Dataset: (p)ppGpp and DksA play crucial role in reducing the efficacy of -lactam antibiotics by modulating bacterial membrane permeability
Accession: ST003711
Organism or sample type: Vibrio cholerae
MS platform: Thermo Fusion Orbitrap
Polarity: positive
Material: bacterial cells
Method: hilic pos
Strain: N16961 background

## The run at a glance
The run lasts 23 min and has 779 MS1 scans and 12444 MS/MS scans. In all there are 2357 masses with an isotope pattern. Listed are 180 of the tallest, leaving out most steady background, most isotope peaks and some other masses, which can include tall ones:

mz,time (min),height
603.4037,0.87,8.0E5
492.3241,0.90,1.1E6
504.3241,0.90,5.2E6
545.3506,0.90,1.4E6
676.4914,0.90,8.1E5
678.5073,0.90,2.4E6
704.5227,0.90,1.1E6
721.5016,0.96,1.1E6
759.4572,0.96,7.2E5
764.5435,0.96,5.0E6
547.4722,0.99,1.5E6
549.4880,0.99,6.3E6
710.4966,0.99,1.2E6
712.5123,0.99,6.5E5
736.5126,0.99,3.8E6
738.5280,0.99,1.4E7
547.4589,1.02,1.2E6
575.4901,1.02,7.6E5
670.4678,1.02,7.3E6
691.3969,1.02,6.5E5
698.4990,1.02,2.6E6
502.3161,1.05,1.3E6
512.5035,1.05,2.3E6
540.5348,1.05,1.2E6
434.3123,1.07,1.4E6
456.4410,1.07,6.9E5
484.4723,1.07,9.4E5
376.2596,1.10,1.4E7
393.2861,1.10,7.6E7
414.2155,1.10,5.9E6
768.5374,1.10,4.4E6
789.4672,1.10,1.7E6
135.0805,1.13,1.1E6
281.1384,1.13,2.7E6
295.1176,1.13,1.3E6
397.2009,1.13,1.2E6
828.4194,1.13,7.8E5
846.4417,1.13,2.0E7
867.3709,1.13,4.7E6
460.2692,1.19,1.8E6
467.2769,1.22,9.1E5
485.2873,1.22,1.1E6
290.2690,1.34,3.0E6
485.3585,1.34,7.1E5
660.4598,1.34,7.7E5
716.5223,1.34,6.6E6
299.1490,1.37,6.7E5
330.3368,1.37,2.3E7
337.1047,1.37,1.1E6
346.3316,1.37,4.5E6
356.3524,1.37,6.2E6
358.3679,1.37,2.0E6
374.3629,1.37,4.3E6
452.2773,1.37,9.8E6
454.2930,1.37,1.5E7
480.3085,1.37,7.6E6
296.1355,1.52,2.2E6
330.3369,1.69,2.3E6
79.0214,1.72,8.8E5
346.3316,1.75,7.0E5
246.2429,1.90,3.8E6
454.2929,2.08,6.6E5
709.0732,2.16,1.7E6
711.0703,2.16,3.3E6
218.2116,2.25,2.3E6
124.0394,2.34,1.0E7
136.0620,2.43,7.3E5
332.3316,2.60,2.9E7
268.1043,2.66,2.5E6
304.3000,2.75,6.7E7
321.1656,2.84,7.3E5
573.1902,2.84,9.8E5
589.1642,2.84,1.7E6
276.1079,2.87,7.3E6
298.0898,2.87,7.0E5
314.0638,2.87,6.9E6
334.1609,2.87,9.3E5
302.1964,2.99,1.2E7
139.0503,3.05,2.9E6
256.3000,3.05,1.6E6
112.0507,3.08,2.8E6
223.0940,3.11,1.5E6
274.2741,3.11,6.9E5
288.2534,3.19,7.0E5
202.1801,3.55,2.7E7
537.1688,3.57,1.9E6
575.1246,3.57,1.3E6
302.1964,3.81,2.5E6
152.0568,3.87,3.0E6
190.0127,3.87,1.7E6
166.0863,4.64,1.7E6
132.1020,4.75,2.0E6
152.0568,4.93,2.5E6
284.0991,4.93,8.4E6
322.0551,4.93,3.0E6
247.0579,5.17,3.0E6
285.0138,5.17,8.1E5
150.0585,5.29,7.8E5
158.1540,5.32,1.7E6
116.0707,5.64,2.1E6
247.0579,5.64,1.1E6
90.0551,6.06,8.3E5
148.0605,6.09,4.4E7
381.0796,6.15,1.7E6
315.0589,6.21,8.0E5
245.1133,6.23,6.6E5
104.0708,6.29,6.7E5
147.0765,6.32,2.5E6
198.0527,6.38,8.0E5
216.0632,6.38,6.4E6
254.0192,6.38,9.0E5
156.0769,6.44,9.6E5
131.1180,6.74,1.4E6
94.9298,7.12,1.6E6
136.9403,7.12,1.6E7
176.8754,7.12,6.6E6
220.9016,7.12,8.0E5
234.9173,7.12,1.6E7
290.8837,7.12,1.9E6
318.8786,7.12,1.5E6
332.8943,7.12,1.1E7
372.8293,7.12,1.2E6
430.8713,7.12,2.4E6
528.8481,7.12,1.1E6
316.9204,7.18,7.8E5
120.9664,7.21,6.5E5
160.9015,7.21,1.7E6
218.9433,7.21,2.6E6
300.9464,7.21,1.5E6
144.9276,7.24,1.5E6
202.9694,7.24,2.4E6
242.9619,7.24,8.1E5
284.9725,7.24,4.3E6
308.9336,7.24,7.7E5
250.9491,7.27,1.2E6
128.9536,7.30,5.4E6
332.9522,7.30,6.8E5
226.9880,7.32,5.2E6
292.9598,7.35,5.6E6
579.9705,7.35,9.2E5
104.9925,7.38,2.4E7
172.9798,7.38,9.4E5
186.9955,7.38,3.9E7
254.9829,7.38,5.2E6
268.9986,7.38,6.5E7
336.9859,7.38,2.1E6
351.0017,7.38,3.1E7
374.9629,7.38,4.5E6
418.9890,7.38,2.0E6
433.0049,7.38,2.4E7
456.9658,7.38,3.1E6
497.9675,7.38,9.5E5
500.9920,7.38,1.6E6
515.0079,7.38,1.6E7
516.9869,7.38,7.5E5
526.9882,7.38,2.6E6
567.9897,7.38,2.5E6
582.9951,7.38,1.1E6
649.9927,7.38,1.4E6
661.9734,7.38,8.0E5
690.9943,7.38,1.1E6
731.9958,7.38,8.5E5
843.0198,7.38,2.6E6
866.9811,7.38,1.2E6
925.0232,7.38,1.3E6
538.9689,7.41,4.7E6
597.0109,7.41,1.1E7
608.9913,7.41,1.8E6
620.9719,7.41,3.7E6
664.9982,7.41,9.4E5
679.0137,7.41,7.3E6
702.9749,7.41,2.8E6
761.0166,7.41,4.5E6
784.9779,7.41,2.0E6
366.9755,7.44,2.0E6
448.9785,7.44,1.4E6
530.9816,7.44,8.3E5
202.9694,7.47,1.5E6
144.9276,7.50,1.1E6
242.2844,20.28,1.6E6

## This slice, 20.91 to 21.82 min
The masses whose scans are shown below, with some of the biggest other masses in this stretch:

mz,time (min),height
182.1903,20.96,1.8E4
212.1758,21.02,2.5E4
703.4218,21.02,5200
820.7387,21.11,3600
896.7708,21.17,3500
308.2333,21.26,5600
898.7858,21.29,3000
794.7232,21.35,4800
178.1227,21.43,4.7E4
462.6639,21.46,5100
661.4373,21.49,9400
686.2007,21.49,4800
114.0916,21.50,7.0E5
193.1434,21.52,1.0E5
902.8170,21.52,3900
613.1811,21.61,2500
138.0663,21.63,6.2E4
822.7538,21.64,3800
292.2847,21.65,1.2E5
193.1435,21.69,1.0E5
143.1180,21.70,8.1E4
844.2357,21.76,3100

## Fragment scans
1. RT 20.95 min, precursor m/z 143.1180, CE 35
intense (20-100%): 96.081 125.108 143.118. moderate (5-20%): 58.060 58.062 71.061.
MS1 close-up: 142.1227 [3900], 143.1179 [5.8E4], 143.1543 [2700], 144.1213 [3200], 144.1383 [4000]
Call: Likely formula C7H14N2O ([M+H]+, ion C7H15N2O+). Estimated probability 0.78.
Peak formulas, by exact mass: 143.118: C7H15N2O+ (precursor); 125.108: C7H13N2+ (loss of H2O); 96.081: C6H10N+ (loss of CH5NO); 71.061: C3H7N2+ (loss of C4H8O)
Candidates for C7H14N2O [M+H]+, with the chance of each: OC1CNC2CNCC2C1 (in silico) (0.10); 6-methyl-3,8-diazabicyclo[3.2.1]octan-6-ol, CC1(O)CC2CNCC1N2 (0.06); OCC1NCC2CNCC21 (0.04); [O-][N+]12CCCNC1CCC2 (in silico) (0.03); none of these (0.77)

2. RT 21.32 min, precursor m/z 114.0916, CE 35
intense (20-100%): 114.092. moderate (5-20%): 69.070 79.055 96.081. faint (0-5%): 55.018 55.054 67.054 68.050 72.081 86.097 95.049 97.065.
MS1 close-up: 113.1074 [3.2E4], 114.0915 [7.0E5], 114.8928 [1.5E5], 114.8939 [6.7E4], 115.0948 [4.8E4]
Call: Ion formula C6H12NO+; adduct and structure open. Estimated probability 1.00.
Peak formulas, by exact mass: 114.092: C6H12NO+ (precursor); 97.065: C6H9O+ (loss of NH3); 96.081: C6H10N+ (loss of H2O); 86.097: C5H12N+ (loss of CO); 79.055: C6H7+ (loss of H2O + NH3); 72.081: C4H10N+ (loss of C2H2O); 69.070: C5H9+ (loss of CH3NO); 68.050: C4H6N+ (loss of C2H6O); 67.054: C5H7+ (loss of CH5NO); 55.054: C4H7+ (loss of C2H5NO); 55.018: C3H3O+ (loss of C3H9N)

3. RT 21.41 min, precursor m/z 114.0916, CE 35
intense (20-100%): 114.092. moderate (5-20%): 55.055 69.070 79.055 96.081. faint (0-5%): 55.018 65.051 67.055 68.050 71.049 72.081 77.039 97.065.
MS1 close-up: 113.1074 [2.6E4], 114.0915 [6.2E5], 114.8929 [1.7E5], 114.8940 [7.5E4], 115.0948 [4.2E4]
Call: Ion formula C6H12NO+; adduct and structure open. Estimated probability 1.00.
Peak formulas, by exact mass: 114.092: C6H12NO+ (precursor); 97.065: C6H9O+ (loss of NH3); 96.081: C6H10N+ (loss of H2O); 79.055: C6H7+ (loss of H2O + NH3); 72.081: C4H10N+ (loss of C2H2O); 71.049: C4H7O+ (loss of C2H5N); 69.070: C5H9+ (loss of CH3NO); 68.050: C4H6N+ (loss of C2H6O); 67.055: C5H7+ (loss of CH5NO); 55.055: C4H7+ (loss of C2H5NO); 55.018: C3H3O+ (loss of C3H9N)

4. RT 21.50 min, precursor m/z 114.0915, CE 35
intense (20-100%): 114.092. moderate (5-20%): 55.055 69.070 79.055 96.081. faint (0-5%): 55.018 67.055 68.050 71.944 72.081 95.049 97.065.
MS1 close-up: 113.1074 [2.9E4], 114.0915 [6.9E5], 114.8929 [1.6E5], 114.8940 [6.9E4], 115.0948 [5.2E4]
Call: Ion formula C6H12NO+; adduct and structure open. Estimated probability 1.00.
Peak formulas, by exact mass: 114.092: C6H12NO+ (precursor); 97.065: C6H9O+ (loss of NH3); 96.081: C6H10N+ (loss of H2O); 79.055: C6H7+ (loss of H2O + NH3); 72.081: C4H10N+ (loss of C2H2O); 69.070: C5H9+ (loss of CH3NO); 68.050: C4H6N+ (loss of C2H6O); 67.055: C5H7+ (loss of CH5NO); 55.055: C4H7+ (loss of C2H5NO); 55.018: C3H3O+ (loss of C3H9N)

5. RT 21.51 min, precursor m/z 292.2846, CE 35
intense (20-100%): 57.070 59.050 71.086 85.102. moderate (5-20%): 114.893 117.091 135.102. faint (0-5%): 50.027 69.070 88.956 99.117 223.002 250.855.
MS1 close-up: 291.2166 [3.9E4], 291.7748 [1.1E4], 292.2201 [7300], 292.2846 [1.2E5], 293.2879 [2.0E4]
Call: Likely formula C16H34O3 ([M+NH4]+, ion C16H38NO3+). Estimated probability 0.95.
Peak formulas, by exact mass: 135.102: C6H15O3+; 117.091: C6H13O2+; 85.102: C6H13+; 71.086: C5H11+; 59.050: C3H7O+; 57.070: C4H9+

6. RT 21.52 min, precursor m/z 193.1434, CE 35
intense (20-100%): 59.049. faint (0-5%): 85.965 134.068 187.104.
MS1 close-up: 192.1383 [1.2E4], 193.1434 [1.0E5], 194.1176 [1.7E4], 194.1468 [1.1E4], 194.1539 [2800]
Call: Ion formula C9H21O4+; adduct and structure open. Estimated probability 0.97.
Peak formulas, by exact mass: 59.049: C3H7O+

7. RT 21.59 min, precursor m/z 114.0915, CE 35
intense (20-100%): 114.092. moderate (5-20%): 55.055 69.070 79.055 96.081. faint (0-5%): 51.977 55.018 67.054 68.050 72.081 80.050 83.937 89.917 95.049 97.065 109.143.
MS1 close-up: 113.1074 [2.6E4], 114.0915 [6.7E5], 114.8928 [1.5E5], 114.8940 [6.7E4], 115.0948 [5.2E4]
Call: Ion formula C6H12NO+; adduct and structure open. Estimated probability 1.00.
Peak formulas, by exact mass: 114.092: C6H12NO+ (precursor); 97.065: C6H9O+ (loss of NH3); 96.081: C6H10N+ (loss of H2O); 80.050: C5H6N+; 79.055: C6H7+ (loss of H2O + NH3); 72.081: C4H10N+ (loss of C2H2O); 69.070: C5H9+ (loss of CH3NO); 68.050: C4H6N+ (loss of C2H6O); 67.054: C5H7+ (loss of CH5NO); 55.055: C4H7+ (loss of C2H5NO); 55.018: C3H3O+ (loss of C3H9N)

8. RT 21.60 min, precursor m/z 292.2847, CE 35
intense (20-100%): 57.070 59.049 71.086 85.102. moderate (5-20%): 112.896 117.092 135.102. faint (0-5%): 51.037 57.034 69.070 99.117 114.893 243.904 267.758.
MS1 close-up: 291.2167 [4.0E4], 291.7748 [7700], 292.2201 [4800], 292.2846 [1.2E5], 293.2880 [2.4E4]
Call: Likely formula C16H34O3 ([M+NH4]+, ion C16H38NO3+). Estimated probability 0.95.
Peak formulas, by exact mass: 135.102: C6H15O3+; 117.092: C6H13O2+; 85.102: C6H13+; 71.086: C5H11+; 69.070: C5H9+; 59.049: C3H7O+; 57.070: C4H9+

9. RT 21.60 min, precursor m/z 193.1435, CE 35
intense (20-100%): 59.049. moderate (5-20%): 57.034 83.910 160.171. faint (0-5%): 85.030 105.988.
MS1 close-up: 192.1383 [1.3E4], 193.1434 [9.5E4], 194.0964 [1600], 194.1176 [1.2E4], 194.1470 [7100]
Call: Ion formula C9H21O4+; adduct and structure open. Estimated probability 0.93.
Peak formulas, by exact mass: 59.049: C3H7O+; 57.034: C3H5O+
Candidates for C9H20O4 [M+H]+, with the chance of each: 2-[2-(2-hydroxypropoxy)propoxy]propan-1-ol, CC(O)COC(C)COC(C)CO (0.26); CC(CO)OCCCOCCCO (in silico) (0.03); none of these (0.71)

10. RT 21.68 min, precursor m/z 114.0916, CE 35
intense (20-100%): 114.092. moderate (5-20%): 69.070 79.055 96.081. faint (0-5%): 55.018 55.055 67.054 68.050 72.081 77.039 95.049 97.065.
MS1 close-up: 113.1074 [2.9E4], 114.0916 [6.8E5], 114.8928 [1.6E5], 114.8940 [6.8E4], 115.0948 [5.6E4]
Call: Ion formula C6H12NO+; adduct and structure open. Estimated probability 1.00.
Peak formulas, by exact mass: 114.092: C6H12NO+ (precursor); 97.065: C6H9O+ (loss of NH3); 96.081: C6H10N+ (loss of H2O); 79.055: C6H7+ (loss of H2O + NH3); 72.081: C4H10N+ (loss of C2H2O); 69.070: C5H9+ (loss of CH3NO); 68.050: C4H6N+ (loss of C2H6O); 67.054: C5H7+ (loss of CH5NO); 55.055: C4H7+ (loss of C2H5NO); 55.018: C3H3O+ (loss of C3H9N)

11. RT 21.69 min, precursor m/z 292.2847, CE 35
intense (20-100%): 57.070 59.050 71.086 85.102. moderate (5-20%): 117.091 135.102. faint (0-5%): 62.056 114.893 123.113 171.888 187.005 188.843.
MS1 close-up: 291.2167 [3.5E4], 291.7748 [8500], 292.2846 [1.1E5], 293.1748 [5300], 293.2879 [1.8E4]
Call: Likely formula C16H34O3 ([M+NH4]+, ion C16H38NO3+). Estimated probability 0.95.
Peak formulas, by exact mass: 135.102: C6H15O3+; 117.091: C6H13O2+; 85.102: C6H13+; 71.086: C5H11+; 59.050: C3H7O+; 57.070: C4H9+

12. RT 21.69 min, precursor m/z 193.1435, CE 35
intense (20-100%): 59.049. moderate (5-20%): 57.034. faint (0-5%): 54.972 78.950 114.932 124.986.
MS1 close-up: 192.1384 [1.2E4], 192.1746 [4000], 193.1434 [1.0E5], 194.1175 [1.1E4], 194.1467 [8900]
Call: Ion formula C9H21O4+; adduct and structure open. Estimated probability 0.93.
Peak formulas, by exact mass: 59.049: C3H7O+; 57.034: C3H5O+
Candidates for C9H20O4 [M+H]+, with the chance of each: 2-[2-(2-hydroxypropoxy)propoxy]propan-1-ol, CC(O)COC(C)COC(C)CO (0.26); CC(CO)OCCCOCCCO (in silico) (0.04); none of these (0.70)

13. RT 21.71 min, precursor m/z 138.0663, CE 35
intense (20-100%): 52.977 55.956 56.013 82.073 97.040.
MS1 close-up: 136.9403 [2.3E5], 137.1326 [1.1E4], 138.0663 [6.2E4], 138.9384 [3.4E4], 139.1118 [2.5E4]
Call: Ion formula C6H8N3O+; adduct and structure open. Estimated probability 0.98.
Peak formulas, by exact mass: 97.040: C4H5N2O+ (loss of C2H3N); 56.013: C2H2NO+ (loss of C4H6N2)

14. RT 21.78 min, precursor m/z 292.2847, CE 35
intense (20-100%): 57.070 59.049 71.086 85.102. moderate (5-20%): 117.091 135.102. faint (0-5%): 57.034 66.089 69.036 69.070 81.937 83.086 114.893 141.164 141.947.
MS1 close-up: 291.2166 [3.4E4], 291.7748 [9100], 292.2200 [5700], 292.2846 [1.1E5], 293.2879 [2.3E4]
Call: Likely formula C16H34O3 ([M+NH4]+, ion C16H38NO3+). Estimated probability 0.95.
Peak formulas, by exact mass: 135.102: C6H15O3+; 117.091: C6H13O2+; 85.102: C6H13+; 71.086: C5H11+; 59.049: C3H7O+; 57.070: C4H9+; 57.034: C3H5O+

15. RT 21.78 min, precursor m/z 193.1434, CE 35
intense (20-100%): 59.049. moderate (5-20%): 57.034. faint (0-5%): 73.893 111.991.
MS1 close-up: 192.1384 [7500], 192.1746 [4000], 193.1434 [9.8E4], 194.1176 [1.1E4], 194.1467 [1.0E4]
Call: Ion formula C9H21O4+; adduct and structure open. Estimated probability 0.98.
Peak formulas, by exact mass: 59.049: C3H7O+; 57.034: C3H5O+

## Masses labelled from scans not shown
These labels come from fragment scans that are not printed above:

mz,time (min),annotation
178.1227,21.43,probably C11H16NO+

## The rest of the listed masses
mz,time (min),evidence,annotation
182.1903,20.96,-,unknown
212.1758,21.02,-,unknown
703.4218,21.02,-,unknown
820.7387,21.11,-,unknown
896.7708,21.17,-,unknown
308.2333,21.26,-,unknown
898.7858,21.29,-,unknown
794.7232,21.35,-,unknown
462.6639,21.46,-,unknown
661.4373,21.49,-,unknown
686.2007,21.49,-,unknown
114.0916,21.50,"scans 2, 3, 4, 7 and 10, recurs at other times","C6H12NO+ (perhaps background, or a peak's tail)"
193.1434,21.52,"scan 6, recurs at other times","C9H21O4+ (perhaps background, or a peak's tail)"
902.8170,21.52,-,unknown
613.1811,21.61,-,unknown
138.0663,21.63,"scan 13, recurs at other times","C6H8N3O+ (perhaps background, or a peak's tail)"
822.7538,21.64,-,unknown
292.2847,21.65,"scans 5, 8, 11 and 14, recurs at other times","probably C16H34O3 [M+NH4]+ (perhaps background, or a peak's tail)"
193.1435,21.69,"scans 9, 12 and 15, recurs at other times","C9H21O4+ (perhaps background, or a peak's tail)"
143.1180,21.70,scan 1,probably C7H14N2O [M+H]+
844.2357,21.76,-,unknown